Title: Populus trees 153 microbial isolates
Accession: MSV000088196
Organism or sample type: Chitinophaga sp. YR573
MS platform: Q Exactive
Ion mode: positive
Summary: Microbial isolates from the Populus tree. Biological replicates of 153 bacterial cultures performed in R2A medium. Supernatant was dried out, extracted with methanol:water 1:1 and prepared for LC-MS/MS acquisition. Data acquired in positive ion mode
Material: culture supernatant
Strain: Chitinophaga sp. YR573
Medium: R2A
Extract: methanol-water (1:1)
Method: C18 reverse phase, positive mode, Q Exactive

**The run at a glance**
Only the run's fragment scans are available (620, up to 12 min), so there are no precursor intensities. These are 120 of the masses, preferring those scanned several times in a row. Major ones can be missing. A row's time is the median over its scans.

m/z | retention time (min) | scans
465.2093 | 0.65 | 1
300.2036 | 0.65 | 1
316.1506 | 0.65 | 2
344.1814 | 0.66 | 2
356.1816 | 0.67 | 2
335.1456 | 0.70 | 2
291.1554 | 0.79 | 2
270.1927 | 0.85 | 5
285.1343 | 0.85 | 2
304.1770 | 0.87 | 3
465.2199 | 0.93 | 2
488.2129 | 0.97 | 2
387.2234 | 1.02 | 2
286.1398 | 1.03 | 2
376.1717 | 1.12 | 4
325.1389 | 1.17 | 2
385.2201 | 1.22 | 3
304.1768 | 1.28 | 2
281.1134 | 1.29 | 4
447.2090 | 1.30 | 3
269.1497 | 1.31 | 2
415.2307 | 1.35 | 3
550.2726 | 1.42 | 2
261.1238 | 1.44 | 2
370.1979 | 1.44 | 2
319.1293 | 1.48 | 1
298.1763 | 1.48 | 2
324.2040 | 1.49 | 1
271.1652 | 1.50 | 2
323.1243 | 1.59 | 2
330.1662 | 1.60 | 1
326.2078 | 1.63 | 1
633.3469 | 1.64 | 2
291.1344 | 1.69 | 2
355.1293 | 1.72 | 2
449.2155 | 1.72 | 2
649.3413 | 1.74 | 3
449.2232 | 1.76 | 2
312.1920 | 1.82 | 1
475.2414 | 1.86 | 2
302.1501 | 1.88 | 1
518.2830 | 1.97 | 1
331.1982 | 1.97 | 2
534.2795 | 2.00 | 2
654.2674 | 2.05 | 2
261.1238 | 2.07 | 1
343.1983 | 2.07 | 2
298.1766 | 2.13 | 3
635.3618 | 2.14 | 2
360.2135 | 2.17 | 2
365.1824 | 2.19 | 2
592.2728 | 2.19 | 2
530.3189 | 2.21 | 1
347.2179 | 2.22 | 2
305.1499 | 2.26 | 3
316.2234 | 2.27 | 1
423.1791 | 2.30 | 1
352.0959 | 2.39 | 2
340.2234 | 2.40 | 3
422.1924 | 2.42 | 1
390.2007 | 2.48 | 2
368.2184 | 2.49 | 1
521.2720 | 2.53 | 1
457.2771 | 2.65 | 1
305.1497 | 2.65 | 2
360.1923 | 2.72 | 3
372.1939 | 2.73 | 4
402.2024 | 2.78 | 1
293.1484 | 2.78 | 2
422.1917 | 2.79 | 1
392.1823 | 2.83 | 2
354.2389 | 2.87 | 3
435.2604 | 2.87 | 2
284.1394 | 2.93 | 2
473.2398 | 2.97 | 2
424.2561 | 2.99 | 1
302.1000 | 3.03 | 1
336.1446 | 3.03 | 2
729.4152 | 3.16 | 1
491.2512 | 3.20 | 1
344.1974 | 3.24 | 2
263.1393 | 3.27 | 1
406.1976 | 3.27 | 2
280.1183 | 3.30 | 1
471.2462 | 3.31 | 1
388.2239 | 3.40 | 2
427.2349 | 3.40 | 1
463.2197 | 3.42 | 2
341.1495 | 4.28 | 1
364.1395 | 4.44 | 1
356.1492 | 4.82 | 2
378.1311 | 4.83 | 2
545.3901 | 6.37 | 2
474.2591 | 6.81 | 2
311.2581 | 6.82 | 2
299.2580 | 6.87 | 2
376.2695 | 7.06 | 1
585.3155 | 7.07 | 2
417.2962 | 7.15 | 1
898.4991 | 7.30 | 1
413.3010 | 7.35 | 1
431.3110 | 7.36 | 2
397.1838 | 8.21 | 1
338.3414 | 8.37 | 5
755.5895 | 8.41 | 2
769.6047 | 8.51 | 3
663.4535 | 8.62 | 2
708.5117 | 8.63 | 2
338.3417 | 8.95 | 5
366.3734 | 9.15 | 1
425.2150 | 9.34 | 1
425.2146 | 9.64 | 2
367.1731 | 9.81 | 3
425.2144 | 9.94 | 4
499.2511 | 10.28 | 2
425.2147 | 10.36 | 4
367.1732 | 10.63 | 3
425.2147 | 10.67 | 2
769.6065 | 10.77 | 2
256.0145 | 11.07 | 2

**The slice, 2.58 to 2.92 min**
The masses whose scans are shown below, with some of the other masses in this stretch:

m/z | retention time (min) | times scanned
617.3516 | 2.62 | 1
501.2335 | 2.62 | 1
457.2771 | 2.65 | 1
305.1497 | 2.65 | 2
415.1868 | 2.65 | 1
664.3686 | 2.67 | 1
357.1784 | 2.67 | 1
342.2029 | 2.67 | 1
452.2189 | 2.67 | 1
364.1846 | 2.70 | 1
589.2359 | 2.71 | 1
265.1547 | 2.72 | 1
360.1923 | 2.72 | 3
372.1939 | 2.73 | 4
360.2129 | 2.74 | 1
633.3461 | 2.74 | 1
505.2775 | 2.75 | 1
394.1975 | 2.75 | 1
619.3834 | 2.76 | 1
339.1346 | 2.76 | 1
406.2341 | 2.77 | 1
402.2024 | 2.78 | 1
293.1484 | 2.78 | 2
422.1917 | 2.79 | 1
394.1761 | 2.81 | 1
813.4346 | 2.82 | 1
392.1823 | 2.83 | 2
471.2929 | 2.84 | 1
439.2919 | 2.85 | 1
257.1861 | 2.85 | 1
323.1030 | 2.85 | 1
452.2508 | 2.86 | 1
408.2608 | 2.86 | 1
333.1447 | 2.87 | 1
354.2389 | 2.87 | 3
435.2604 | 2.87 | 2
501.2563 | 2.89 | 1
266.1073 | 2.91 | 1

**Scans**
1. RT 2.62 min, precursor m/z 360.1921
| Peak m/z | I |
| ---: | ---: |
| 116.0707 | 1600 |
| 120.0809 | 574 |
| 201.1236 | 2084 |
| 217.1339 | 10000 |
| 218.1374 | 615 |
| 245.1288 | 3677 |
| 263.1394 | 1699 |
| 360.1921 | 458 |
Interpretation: Likely Pro-Phe-Pro, O=C(NC(Cc1ccccc1)C(=O)N1CCCC1C(=O)O)C1CCCN1 or a close isomer (C19H25N3O4, [M+H]+). Confidence 0.73. Likely class: Polypeptides.
Assigned peaks: 116.0707 C5H10NO2+; 120.0809 C8H10N+; 201.1236 C9H17N2O3+ (loss of C10H9NO); 217.1339 C13H17N2O+ (loss of C6H9NO3); 245.1288 C14H17N2O2+ (loss of C5H9NO2); 263.1394 C14H19N2O3+ (loss of C5H7NO); 360.1921 C19H26N3O4+ precursor

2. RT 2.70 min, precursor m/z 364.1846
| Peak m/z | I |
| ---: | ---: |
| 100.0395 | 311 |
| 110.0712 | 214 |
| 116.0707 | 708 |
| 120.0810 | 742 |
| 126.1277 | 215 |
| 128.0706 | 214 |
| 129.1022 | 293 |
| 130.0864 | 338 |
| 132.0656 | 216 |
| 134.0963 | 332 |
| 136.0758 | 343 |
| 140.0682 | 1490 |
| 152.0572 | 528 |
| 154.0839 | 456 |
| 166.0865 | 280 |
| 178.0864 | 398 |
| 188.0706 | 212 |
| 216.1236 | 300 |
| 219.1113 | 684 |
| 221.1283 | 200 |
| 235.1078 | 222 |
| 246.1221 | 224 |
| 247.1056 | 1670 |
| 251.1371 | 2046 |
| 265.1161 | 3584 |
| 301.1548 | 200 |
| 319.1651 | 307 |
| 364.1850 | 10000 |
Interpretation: Ion C16H27N3NaO5+, likely [M+Na]+ of C16H27N3O5; structure open. Confidence 0.93.
Assigned peaks: 100.0395 C4H6NO2+; 110.0712 C5H8N3+; 116.0707 C5H10NO2+; 120.0810 C8H10N+; 126.1277 C8H16N+; 128.0706 C6H10NO2+; 129.1022 C6H13N2O+; 130.0864 C6H12NO2+; 132.0656 C5H10NO3+; 134.0963 C9H12N+; 136.0758 C8H10NO+; 140.0682 C5H11NNaO2+; 154.0839 C6H13NNaO2+; 166.0865 C9H12NO2+ (loss of C7H15N2NaO3); 178.0864 C10H12NO2+ (loss of C6H15N2NaO3); 188.0706 C11H10NO2+; 216.1236 C10H18NO4+ (loss of C6H9N2NaO); 219.1113 C10H16N2NaO2+ (loss of C6H11NO3); 221.1283 C12H17N2O2+ (loss of C4H10NNaO3); 235.1078 C12H15N2O3+; 246.1221 C11H17N3NaO2+ (loss of C5H10O3); 247.1056 C11H16N2NaO3+ (loss of C5H11NO2); 251.1371 C11H20N2NaO3+ (loss of C5H7NO2); 265.1161 C11H18N2NaO4+ (loss of C5H9NO); 364.1850 C16H27N3NaO5+ precursor

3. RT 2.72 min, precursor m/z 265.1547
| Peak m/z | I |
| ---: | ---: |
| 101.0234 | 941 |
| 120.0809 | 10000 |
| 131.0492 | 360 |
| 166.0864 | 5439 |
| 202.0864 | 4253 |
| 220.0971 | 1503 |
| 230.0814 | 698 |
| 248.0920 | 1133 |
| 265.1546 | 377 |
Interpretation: Ion C14H21N2O3+, likely [M+H]+ of C14H20N2O3; structure open. Confidence 0.98. Likely class: Carboxylic acids and derivatives.
Assigned peaks: 101.0234 C4H5O3+ (loss of C10H16N2); 120.0809 C8H10N+ (loss of C6H11NO3); 166.0864 C9H12NO2+ (loss of C5H9NO); 202.0864 C12H12NO2+; 220.0971 C12H14NO3+ (loss of C2H7N); 265.1546 C14H21N2O3+ precursor
Chance of each structure for C14H20N2O3 [M+H]+: Valylphenylalanine, CC(C)C(N)C(=O)NC(Cc1ccccc1)C(=O)O: 0.14; 2-(5-aminopentanoylamino)-3-phenylpropanoic acid, NCCCCC(=O)NC(Cc1ccccc1)C(=O)O: 0.04; not listed: 0.82

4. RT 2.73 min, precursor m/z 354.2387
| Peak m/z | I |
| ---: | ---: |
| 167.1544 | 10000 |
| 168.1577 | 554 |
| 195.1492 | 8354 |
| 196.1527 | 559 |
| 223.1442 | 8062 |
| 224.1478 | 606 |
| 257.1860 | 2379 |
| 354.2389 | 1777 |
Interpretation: Ion C18H32N3O4+, likely [M+H]+ of C18H31N3O4; structure open. Confidence 0.92. Likely class: Carboxylic acids and derivatives.
Assigned peaks: 167.1544 C10H19N2+ (loss of C8H13NO4); 195.1492 C11H19N2O+ (loss of C7H13NO3); 223.1442 C12H19N2O2+ (loss of C6H13NO2); 257.1860 C13H25N2O3+ (loss of C5H7NO); 354.2389 C18H32N3O4+ precursor

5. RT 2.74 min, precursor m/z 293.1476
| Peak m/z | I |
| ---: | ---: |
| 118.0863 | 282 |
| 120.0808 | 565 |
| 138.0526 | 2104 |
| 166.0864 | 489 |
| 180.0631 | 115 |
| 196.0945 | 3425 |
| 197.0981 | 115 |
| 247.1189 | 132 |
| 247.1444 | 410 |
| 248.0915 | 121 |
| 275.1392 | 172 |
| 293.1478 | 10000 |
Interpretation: Ion C13H22N2NaO4+, likely [M+Na]+ of C13H22N2O4; structure open. Confidence 0.91. Likely class: Carboxylic acids and derivatives. This ion alone may not settle the call.
Assigned peaks: 118.0863 C5H12NO2+ (loss of C8H10NNaO2); 120.0808 C8H10N+ (loss of C5H12NNaO4); 138.0526 C5H9NNaO2+ (loss of C8H13NO2); 166.0864 C9H12NO2+ (loss of C4H10NNaO2); 196.0945 C8H15NNaO3+ (loss of C5H7NO); 293.1478 C13H22N2NaO4+ precursor

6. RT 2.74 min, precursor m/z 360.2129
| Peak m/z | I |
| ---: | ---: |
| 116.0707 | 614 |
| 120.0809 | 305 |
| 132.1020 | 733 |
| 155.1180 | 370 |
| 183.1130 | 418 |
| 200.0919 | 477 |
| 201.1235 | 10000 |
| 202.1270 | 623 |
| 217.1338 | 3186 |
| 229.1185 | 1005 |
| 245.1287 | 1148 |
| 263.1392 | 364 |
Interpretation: Ion C16H30N3O6+, likely [M+H]+ of C16H29N3O6; structure open. Confidence 0.99.
Assigned peaks: 116.0707 C5H10NO2+; 132.1020 C6H14NO2+; 183.1130 C9H15N2O2+ (loss of C7H15NO4); 200.0919 C9H14NO4+ (loss of C7H16N2O2); 201.1235 C9H17N2O3+ (loss of C7H13NO3); 217.1338 C13H17N2O+; 229.1185 C10H17N2O4+ (loss of C6H13NO2); 245.1287 C14H17N2O2+

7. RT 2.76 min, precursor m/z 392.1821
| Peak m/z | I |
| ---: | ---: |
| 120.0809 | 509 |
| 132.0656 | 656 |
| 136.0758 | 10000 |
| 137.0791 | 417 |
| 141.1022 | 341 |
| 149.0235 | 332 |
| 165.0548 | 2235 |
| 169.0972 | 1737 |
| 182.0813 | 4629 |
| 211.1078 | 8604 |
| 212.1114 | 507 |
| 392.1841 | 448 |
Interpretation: Ion C19H26N3O6+, likely [M+H]+ of C19H25N3O6; structure open. Confidence 0.79.
Assigned peaks: 120.0809 C8H10N+; 132.0656 C5H10NO3+; 136.0758 C8H10NO+; 165.0548 C9H9O3+; 169.0972 C8H13N2O2+; 182.0813 C9H12NO3+; 211.1078 C10H15N2O3+ (loss of C9H11NO3); 392.1841 C19H26N3O6+ precursor

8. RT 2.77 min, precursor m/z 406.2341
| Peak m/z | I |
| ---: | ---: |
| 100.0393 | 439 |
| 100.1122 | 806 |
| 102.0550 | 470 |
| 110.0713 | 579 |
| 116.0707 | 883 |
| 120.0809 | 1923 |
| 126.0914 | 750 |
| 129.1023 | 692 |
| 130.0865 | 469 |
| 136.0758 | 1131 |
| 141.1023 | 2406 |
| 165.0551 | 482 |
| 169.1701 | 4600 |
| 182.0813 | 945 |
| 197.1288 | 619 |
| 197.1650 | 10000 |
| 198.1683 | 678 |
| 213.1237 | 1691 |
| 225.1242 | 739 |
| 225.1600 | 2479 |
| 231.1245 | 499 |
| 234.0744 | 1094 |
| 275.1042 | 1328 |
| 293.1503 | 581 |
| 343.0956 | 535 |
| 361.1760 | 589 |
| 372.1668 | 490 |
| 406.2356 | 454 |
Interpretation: Ion C21H32N3O5+, likely [M+H]+ of C21H31N3O5; structure open. Confidence 0.93.
Assigned peaks: 100.0393 C4H6NO2+; 100.1122 C6H14N+; 102.0550 C4H8NO2+; 110.0713 C5H8N3+; 116.0707 C5H10NO2+; 120.0809 C8H10N+; 126.0914 C7H12NO+; 129.1023 C6H13N2O+; 130.0865 C6H12NO2+; 136.0758 C8H10NO+; 141.1023 C7H13N2O+; 165.0551 C9H9O3+; 169.1701 C10H21N2+; 182.0813 C9H12NO3+; 197.1288 C10H17N2O2+; 197.1650 C11H21N2O+; 213.1237 C10H17N2O3+ (loss of C11H15NO2); 225.1242 C11H17N2O3+ (loss of C10H15NO2); 225.1600 C12H21N2O2+ (loss of C9H11NO3); 293.1503 C15H21N2O4+ (loss of C6H11NO); 361.1760 C19H25N2O5+ (loss of C2H7N); 406.2356 C21H32N3O5+ precursor

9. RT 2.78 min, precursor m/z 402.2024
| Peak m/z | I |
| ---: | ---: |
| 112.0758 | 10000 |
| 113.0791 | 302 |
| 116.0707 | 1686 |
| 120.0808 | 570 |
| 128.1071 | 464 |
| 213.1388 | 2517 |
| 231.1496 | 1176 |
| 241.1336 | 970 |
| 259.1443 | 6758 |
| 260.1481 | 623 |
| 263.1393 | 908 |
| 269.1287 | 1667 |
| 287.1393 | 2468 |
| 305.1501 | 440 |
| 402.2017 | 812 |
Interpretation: Ion C21H28N3O5+, likely [M+H]+ of C21H27N3O5; structure open. Confidence 0.95.
Assigned peaks: 112.0758 C6H10NO+; 116.0707 C5H10NO2+; 120.0808 C8H10N+; 128.1071 C7H14NO+; 213.1388 C14H17N2+ (loss of C7H11NO5); 231.1496 C14H19N2O+ (loss of C7H9NO4); 241.1336 C15H17N2O+ (loss of C6H11NO4); 259.1443 C15H19N2O2+ (loss of C6H9NO3); 263.1393 C14H19N2O3+ (loss of C7H9NO2); 269.1287 C16H17N2O2+ (loss of C5H11NO3); 287.1393 C16H19N2O3+ (loss of C5H9NO2); 305.1501 C16H21N2O4+ (loss of C5H7NO); 402.2017 C21H28N3O5+ precursor

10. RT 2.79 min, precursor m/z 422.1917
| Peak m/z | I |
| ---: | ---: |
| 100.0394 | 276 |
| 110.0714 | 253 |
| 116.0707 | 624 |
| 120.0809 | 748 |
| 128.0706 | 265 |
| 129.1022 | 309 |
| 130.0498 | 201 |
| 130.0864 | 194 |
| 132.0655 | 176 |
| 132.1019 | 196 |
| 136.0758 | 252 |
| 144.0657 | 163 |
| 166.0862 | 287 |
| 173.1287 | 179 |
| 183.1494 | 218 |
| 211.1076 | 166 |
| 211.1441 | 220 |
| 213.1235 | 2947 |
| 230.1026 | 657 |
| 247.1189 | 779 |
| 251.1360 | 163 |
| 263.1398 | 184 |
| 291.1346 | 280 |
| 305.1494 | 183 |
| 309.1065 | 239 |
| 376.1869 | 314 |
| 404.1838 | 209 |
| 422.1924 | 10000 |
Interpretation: Ion C20H28N3O7+, likely [M+H]+ of C20H27N3O7; structure open. Confidence 0.71.
Assigned peaks: 100.0394 C4H6NO2+; 110.0714 C5H8N3+; 116.0707 C5H10NO2+; 120.0809 C8H10N+; 128.0706 C6H10NO2+; 129.1022 C6H13N2O+; 130.0498 C5H8NO3+; 130.0864 C6H12NO2+; 132.0655 C5H10NO3+; 132.1019 C6H14NO2+; 136.0758 C8H10NO+; 144.0657 C6H10NO3+; 166.0862 C9H12NO2+; 173.1287 C8H17N2O2+; 183.1494 C10H19N2O+; 211.1076 C10H15N2O3+; 211.1441 C11H19N2O2+; 213.1235 C10H17N2O3+; 230.1026 C10H16NO5+ (loss of C10H12N2O2); 247.1189 C11H19O6+ (loss of C9H9N3O); 263.1398 C14H19N2O3+ (loss of C6H9NO4); 291.1346 C15H19N2O4+ (loss of C5H9NO3); 305.1494 C16H21N2O4+ (loss of C4H7NO3); 376.1869 C19H26N3O5+ (loss of CH2O2); 422.1924 C20H28N3O7+ precursor

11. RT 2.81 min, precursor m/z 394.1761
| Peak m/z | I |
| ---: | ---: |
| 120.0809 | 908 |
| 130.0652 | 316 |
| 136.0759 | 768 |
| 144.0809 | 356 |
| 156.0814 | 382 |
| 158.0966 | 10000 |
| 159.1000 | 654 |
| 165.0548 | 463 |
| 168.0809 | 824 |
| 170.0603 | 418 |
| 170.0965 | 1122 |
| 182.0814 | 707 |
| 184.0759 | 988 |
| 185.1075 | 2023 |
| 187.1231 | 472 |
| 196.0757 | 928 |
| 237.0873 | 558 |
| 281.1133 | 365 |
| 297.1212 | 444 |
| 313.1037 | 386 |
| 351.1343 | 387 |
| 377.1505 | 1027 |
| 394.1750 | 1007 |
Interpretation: Ion C22H24N3O4+, likely [M+H]+ of C22H23N3O4; structure open. Confidence 0.98.
Assigned peaks: 120.0809 C8H10N+; 136.0759 C8H10NO+; 158.0966 C11H12N+; 165.0548 C9H9O3+; 168.0809 C12H10N+; 170.0603 C11H8NO+; 170.0965 C12H12N+; 182.0814 C9H12NO3+; 184.0759 C12H10NO+; 185.1075 C12H13N2+; 187.1231 C12H15N2+; 196.0757 C13H10NO+ (loss of C9H14N2O3); 237.0873 C11H13N2O4+ (loss of C11H11N); 377.1505 C22H21N2O4+ (loss of NH3); 394.1750 C22H24N3O4+ precursor
Chance of each structure for C22H23N3O4 [M+H]+: CC1NC(C(=O)NC(Cc2ccc(O)cc2)C(=O)O)Cc2c1[nH]c1ccccc21 (in silico): 0.16; not listed: 0.84

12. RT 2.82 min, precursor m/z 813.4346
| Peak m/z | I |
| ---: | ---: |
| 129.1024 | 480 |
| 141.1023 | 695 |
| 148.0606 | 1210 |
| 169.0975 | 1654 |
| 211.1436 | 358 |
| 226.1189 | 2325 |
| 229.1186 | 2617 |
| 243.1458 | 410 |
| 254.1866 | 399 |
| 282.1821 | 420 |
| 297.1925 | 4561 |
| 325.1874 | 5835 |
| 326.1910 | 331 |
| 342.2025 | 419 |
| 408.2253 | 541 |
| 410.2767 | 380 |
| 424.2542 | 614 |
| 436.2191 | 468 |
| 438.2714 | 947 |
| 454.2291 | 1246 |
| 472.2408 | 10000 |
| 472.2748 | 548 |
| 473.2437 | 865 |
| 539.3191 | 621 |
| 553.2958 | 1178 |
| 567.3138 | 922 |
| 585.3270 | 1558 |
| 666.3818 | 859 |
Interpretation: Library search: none. Formula: undetermined. By mass alone: 169.0975 C8H13N2O2+, 148.0606 C5H10NO4+, 141.1023 C7H13N2O+.

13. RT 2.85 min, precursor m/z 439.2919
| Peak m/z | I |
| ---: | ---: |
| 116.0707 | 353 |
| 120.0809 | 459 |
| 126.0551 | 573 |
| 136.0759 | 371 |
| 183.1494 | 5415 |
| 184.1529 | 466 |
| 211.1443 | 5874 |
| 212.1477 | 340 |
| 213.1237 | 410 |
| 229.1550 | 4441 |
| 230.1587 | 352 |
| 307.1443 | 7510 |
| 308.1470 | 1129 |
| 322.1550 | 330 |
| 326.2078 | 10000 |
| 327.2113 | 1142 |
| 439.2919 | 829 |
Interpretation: Ion C22H39N4O5+, likely [M+H]+ of C22H38N4O5; structure open. Confidence 0.96. Likely class: Polypeptides.
Assigned peaks: 120.0809 C8H10N+; 126.0551 C6H8NO2+; 183.1494 C10H19N2O+; 211.1443 C11H19N2O2+; 213.1237 C10H17N2O3+; 229.1550 C11H21N2O3+; 326.2078 C16H28N3O4+ (loss of C6H11NO); 439.2919 C22H39N4O5+ precursor
Chance of each structure for C22H38N4O5 [M+H]+: CC(C)CC(N)C(=O)N1CCCC1C(=O)N1CCCC1C(=O)NC(CC(C)C)C(=O)O: 0.09; CCC(C)C(N)C(=O)N1CCCC1C(=O)N1CCCC1C(=O)NC(CC(C)C)C(=O)O (in silico): 0.07; CCC(C)C(NC(=O)C1CCCN1C(=O)C1CCCN1C(=O)C(N)CC(C)C)C(=O)O (in silico): 0.04; CCC(C)C(N)C(=O)N1CCCC1C(=O)N1CCCC1C(=O)NC(C(=O)O)C(C)CC (in silico): 0.04; not listed: 0.76

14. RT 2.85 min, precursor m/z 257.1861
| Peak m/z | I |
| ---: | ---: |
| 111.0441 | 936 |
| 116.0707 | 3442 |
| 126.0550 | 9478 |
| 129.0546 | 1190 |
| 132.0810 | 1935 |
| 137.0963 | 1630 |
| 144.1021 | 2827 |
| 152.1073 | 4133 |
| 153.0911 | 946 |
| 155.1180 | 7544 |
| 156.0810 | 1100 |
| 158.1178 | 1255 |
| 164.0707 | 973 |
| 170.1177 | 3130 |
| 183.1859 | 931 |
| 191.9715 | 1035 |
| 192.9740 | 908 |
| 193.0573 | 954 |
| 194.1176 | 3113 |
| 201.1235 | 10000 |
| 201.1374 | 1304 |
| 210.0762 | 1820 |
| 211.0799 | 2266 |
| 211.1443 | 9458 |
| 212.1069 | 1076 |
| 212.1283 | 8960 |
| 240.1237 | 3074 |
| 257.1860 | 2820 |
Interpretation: Tentative composition C13H25N2O3+. Confidence 0.79.
Assigned peaks: 111.0441 C6H7O2+ (loss of C7H18N2O); 116.0707 C5H10NO2+ (loss of C8H15NO); 126.0550 C6H8NO2+ (loss of C7H17NO); 129.0546 C6H9O3+ (loss of C7H16N2); 132.0810 C9H10N+; 137.0963 C9H13O+ (loss of C4H12N2O2); 144.1021 C7H14NO2+ (loss of C6H11NO); 152.1073 C9H14NO+ (loss of C4H11NO2); 153.0911 C9H13O2+ (loss of C4H12N2O); 155.1180 C8H15N2O+ (loss of C5H10O2); 158.1178 C8H16NO2+ (loss of C5H9NO); 170.1177 C9H16NO2+ (loss of C4H9NO); 183.1859 C11H23N2+ (loss of C2H2O3); 194.1176 C11H16NO2+; 201.1235 C9H17N2O3+ (loss of C4H8); 211.1443 C11H19N2O2+ (loss of C2H6O); 212.1283 C11H18NO3+ (loss of C2H7N); 257.1860 C13H25N2O3+ precursor

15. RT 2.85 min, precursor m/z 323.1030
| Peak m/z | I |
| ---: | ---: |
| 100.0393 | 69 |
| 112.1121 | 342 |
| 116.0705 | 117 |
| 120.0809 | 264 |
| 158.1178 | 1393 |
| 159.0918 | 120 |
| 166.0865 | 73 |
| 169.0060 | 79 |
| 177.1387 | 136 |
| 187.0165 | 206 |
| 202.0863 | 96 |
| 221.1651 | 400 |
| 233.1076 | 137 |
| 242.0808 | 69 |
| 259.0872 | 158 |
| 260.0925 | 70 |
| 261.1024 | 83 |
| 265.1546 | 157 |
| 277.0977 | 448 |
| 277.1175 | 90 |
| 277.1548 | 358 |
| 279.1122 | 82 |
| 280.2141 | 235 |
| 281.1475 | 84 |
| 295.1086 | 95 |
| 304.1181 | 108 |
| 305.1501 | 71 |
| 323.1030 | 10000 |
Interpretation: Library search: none. Formula: undetermined. Neutral losses: CH2O2 to 277.0977, CH2O2 + H2O to 259.0872. By mass alone: 159.0918 C10H11N2+, 158.1178 C8H16NO2+, 120.0809 C8H10N+, 116.0705 C5H10NO2+, 112.1121 C7H14N+.

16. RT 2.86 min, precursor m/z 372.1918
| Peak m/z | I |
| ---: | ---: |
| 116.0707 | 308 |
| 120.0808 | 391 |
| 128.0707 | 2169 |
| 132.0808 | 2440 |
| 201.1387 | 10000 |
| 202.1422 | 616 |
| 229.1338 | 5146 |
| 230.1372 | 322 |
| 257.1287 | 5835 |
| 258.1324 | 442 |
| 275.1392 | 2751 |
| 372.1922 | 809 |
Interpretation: Ion C20H26N3O4+, likely [M+H]+ of C20H25N3O4; structure open. Confidence 0.98. Likely class: Carboxylic acids and derivatives.
Assigned peaks: 128.0707 C6H10NO2+; 132.0808 C9H10N+; 201.1387 C13H17N2+ (loss of C7H9NO4); 229.1338 C14H17N2O+ (loss of C6H9NO3); 257.1287 C15H17N2O2+ (loss of C5H9NO2); 275.1392 C15H19N2O3+ (loss of C5H7NO); 372.1922 C20H26N3O4+ precursor

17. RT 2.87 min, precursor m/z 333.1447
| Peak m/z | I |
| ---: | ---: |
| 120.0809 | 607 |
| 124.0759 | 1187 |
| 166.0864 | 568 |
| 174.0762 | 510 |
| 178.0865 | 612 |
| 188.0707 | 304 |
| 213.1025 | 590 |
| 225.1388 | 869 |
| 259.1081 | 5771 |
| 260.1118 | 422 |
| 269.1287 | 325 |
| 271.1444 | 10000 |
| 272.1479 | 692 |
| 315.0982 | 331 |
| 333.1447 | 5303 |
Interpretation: Ion C17H21N2O5+, likely [M+H]+ of C17H20N2O5; structure open. Confidence 0.85.
Assigned peaks: 120.0809 C8H10N+; 124.0759 C7H10NO+; 166.0864 C9H12NO2+ (loss of C8H9NO3); 174.0762 C7H12NO4+ (loss of C10H9NO); 178.0865 C10H12NO2+ (loss of C7H9NO3); 213.1025 C13H13N2O+ (loss of C4H8O4); 225.1388 C15H17N2+ (loss of C2H4O5); 259.1081 C14H15N2O3+ (loss of C3H6O2); 271.1444 C16H19N2O2+ (loss of CH2O3); 333.1447 C17H21N2O5+ precursor

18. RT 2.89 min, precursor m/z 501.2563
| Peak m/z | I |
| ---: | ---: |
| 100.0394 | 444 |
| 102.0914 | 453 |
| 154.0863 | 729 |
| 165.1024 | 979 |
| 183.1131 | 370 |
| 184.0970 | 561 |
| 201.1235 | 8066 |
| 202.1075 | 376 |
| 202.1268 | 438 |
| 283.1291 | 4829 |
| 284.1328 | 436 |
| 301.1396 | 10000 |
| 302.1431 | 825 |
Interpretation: Ion C22H37N4O9+, likely [M+H]+ of C22H36N4O9; structure open. Confidence 0.84.
Assigned peaks: 100.0394 C4H6NO2+; 102.0914 C5H12NO+; 154.0863 C8H12NO2+; 165.1024 C9H13N2O+; 184.0970 C9H14NO3+; 201.1235 C9H17N2O3+; 283.1291 C13H19N2O5+; 301.1396 C13H21N2O6+
Chance of each structure for C22H36N4O9 [M+H]+: O=C1CCC(=O)OC(=O)CCC(=O)N(O)CCCCCNC(=O)CCC(=O)N(O)CCCCCN1 (in silico): 0.17; not listed: 0.83

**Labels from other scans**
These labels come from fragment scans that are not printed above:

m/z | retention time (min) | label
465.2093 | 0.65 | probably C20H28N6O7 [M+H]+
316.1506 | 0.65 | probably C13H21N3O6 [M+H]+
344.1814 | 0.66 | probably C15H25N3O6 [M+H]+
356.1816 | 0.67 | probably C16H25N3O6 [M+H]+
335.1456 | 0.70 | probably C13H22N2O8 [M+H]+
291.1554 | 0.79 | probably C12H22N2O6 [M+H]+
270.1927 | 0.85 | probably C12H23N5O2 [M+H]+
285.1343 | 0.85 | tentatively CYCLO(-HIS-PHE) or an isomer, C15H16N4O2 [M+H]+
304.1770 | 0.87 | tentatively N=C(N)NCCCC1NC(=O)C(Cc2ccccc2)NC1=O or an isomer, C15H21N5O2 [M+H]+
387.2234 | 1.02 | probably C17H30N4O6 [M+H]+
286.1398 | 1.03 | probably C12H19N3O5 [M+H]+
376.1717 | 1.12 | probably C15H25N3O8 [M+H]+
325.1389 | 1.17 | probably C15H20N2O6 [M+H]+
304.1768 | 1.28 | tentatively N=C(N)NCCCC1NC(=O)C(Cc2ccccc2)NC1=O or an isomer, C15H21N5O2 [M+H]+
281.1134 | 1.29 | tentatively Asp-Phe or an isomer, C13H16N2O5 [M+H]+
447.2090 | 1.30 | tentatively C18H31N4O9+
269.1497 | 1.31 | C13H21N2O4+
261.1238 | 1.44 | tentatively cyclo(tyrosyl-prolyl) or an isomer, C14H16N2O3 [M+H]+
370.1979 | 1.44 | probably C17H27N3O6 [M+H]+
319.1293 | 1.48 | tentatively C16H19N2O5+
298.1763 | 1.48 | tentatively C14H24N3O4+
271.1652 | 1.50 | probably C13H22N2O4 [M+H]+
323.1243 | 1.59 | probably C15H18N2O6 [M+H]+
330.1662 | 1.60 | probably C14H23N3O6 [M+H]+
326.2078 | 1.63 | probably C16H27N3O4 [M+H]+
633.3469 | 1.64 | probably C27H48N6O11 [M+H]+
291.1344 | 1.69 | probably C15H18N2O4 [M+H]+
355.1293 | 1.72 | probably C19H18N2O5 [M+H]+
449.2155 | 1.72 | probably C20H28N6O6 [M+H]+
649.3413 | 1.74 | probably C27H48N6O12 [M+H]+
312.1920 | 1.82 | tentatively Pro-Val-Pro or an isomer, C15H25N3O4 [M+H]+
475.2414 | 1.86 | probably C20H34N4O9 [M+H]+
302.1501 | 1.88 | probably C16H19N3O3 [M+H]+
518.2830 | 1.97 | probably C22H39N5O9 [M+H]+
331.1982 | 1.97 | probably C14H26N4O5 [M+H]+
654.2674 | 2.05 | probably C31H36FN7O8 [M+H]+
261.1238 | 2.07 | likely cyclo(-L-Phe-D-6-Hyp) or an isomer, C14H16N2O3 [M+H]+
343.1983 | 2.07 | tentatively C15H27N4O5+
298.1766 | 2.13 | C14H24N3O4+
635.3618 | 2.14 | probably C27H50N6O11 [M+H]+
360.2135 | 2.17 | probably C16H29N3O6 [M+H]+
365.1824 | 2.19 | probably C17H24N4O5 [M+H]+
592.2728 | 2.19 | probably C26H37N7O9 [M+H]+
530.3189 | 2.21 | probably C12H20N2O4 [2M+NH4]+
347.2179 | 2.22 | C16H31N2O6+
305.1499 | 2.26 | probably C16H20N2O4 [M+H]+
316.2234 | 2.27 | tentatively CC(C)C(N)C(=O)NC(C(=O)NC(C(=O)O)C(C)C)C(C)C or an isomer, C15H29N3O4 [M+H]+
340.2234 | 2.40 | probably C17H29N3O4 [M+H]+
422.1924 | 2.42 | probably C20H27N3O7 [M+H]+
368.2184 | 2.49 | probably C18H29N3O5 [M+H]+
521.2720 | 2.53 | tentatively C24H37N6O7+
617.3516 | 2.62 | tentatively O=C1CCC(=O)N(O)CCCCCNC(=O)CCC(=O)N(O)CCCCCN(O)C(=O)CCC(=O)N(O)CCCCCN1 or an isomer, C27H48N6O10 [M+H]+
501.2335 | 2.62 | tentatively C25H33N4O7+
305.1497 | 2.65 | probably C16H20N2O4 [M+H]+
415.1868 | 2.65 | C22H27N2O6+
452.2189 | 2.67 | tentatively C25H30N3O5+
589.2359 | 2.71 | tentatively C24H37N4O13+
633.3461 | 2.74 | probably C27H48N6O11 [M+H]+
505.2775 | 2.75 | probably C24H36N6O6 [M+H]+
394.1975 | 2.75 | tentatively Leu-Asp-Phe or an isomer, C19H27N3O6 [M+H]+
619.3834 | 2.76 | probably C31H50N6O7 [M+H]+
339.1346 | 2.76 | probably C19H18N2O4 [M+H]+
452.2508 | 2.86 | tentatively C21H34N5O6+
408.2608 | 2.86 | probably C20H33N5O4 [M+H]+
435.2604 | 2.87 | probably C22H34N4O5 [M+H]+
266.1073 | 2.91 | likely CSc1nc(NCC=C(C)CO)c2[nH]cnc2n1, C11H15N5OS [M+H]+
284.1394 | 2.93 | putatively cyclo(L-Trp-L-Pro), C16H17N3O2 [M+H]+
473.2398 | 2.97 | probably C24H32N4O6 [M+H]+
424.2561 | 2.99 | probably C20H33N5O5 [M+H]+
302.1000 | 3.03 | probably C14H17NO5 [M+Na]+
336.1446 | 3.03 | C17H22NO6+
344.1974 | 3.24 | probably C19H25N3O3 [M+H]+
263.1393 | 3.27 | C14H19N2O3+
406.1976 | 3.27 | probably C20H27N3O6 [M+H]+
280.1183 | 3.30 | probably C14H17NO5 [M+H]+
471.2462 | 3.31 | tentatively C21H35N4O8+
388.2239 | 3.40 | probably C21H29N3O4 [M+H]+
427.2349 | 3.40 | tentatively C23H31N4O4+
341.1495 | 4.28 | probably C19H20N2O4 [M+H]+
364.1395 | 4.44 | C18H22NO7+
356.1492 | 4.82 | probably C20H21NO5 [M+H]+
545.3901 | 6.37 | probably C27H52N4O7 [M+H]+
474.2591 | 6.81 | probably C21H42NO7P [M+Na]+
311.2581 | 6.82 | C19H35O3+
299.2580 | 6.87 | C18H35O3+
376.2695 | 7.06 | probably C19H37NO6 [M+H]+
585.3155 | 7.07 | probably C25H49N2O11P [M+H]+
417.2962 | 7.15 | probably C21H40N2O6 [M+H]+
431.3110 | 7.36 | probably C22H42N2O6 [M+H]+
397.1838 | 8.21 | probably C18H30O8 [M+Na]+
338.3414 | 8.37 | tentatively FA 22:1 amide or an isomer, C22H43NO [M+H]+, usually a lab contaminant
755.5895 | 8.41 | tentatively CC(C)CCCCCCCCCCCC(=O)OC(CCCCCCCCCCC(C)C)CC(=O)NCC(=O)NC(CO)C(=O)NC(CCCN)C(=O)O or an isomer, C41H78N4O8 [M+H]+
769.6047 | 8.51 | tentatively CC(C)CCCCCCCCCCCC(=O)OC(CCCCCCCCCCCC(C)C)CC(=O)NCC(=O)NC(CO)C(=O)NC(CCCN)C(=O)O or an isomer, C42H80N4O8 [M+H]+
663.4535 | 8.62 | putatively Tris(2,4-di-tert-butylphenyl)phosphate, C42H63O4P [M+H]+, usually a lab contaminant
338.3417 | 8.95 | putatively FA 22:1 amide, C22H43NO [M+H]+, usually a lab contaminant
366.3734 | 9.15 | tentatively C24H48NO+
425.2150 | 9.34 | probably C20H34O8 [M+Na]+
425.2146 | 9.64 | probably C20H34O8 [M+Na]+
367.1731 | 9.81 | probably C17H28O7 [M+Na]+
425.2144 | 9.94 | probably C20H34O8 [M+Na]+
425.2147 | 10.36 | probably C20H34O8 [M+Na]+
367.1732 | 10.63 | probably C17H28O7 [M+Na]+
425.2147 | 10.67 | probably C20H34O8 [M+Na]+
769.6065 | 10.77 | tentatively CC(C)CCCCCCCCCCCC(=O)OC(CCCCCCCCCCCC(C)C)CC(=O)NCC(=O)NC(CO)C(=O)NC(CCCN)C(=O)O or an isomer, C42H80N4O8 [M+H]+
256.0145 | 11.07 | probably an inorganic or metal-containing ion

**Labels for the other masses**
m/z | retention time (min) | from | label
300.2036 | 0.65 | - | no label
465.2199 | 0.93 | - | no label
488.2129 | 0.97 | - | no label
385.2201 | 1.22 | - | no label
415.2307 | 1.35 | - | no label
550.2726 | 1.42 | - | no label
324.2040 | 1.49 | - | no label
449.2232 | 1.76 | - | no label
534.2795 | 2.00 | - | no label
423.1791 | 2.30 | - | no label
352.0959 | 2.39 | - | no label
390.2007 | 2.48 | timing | probably [M+Na]+ of the molecule that gives 368.2184 (C18H29N3O5)
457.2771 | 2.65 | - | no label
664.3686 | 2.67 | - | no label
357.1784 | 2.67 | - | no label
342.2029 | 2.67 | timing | probably [M+H]+ of the molecule that gives 364.1846 (C16H27N3O5)
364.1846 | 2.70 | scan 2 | probably C16H27N3O5 [M+Na]+
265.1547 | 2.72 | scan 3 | probably C14H20N2O3 [M+H]+
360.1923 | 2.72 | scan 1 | likely Pro-Phe-Pro or an isomer, C19H25N3O4 [M+H]+
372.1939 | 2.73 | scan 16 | probably C20H25N3O4 [M+H]+
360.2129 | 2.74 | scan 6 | probably C16H29N3O6 [M+H]+
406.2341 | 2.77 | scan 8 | probably C21H31N3O5 [M+H]+
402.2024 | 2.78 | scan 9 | probably C21H27N3O5 [M+H]+
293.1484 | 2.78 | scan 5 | probably C13H22N2O4 [M+Na]+
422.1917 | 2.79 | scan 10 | probably C20H27N3O7 [M+H]+
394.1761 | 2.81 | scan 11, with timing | probably C22H23N3O4 [M+H]+, though it may just be [M+Na]+ of the molecule that gives 372.1939 (C20H25N3O4)
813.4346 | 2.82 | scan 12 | no label
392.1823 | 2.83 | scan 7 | probably C19H25N3O6 [M+H]+
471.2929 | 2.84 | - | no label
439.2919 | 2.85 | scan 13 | probably C22H38N4O5 [M+H]+
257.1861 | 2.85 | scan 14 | tentatively C13H25N2O3+
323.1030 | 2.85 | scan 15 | no label
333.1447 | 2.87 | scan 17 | probably C17H20N2O5 [M+H]+
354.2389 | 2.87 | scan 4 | probably C18H31N3O4 [M+H]+
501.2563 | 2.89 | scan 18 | probably C22H36N4O9 [M+H]+
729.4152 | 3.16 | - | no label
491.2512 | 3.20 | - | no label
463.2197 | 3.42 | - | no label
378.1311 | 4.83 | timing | probably [M+Na]+ of the molecule that gives 356.1492 (C20H21NO5)
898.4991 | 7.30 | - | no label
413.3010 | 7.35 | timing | probably [M+H-H2O]+ of the molecule that gives 431.3110 (C22H42N2O6)
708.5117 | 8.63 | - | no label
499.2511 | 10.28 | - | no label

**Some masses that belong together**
- At 2.49 min, 2 masses probably come from one molecule, C18H29N3O5: 368.2184 [M+H]+ and 390.2007 [M+Na]+.
- At 2.70 min, 2 masses probably come from one molecule, C16H27N3O5: 364.1846 [M+Na]+ and 342.2029 [M+H]+.
- At 4.82 min, 2 masses probably come from one molecule, C20H21NO5: 356.1492 [M+H]+ and 378.1311 [M+Na]+.
- At 7.36 min, 2 masses probably come from one molecule, C22H42N2O6: 431.3110 [M+H]+ and 413.3010 [M+H-H2O]+.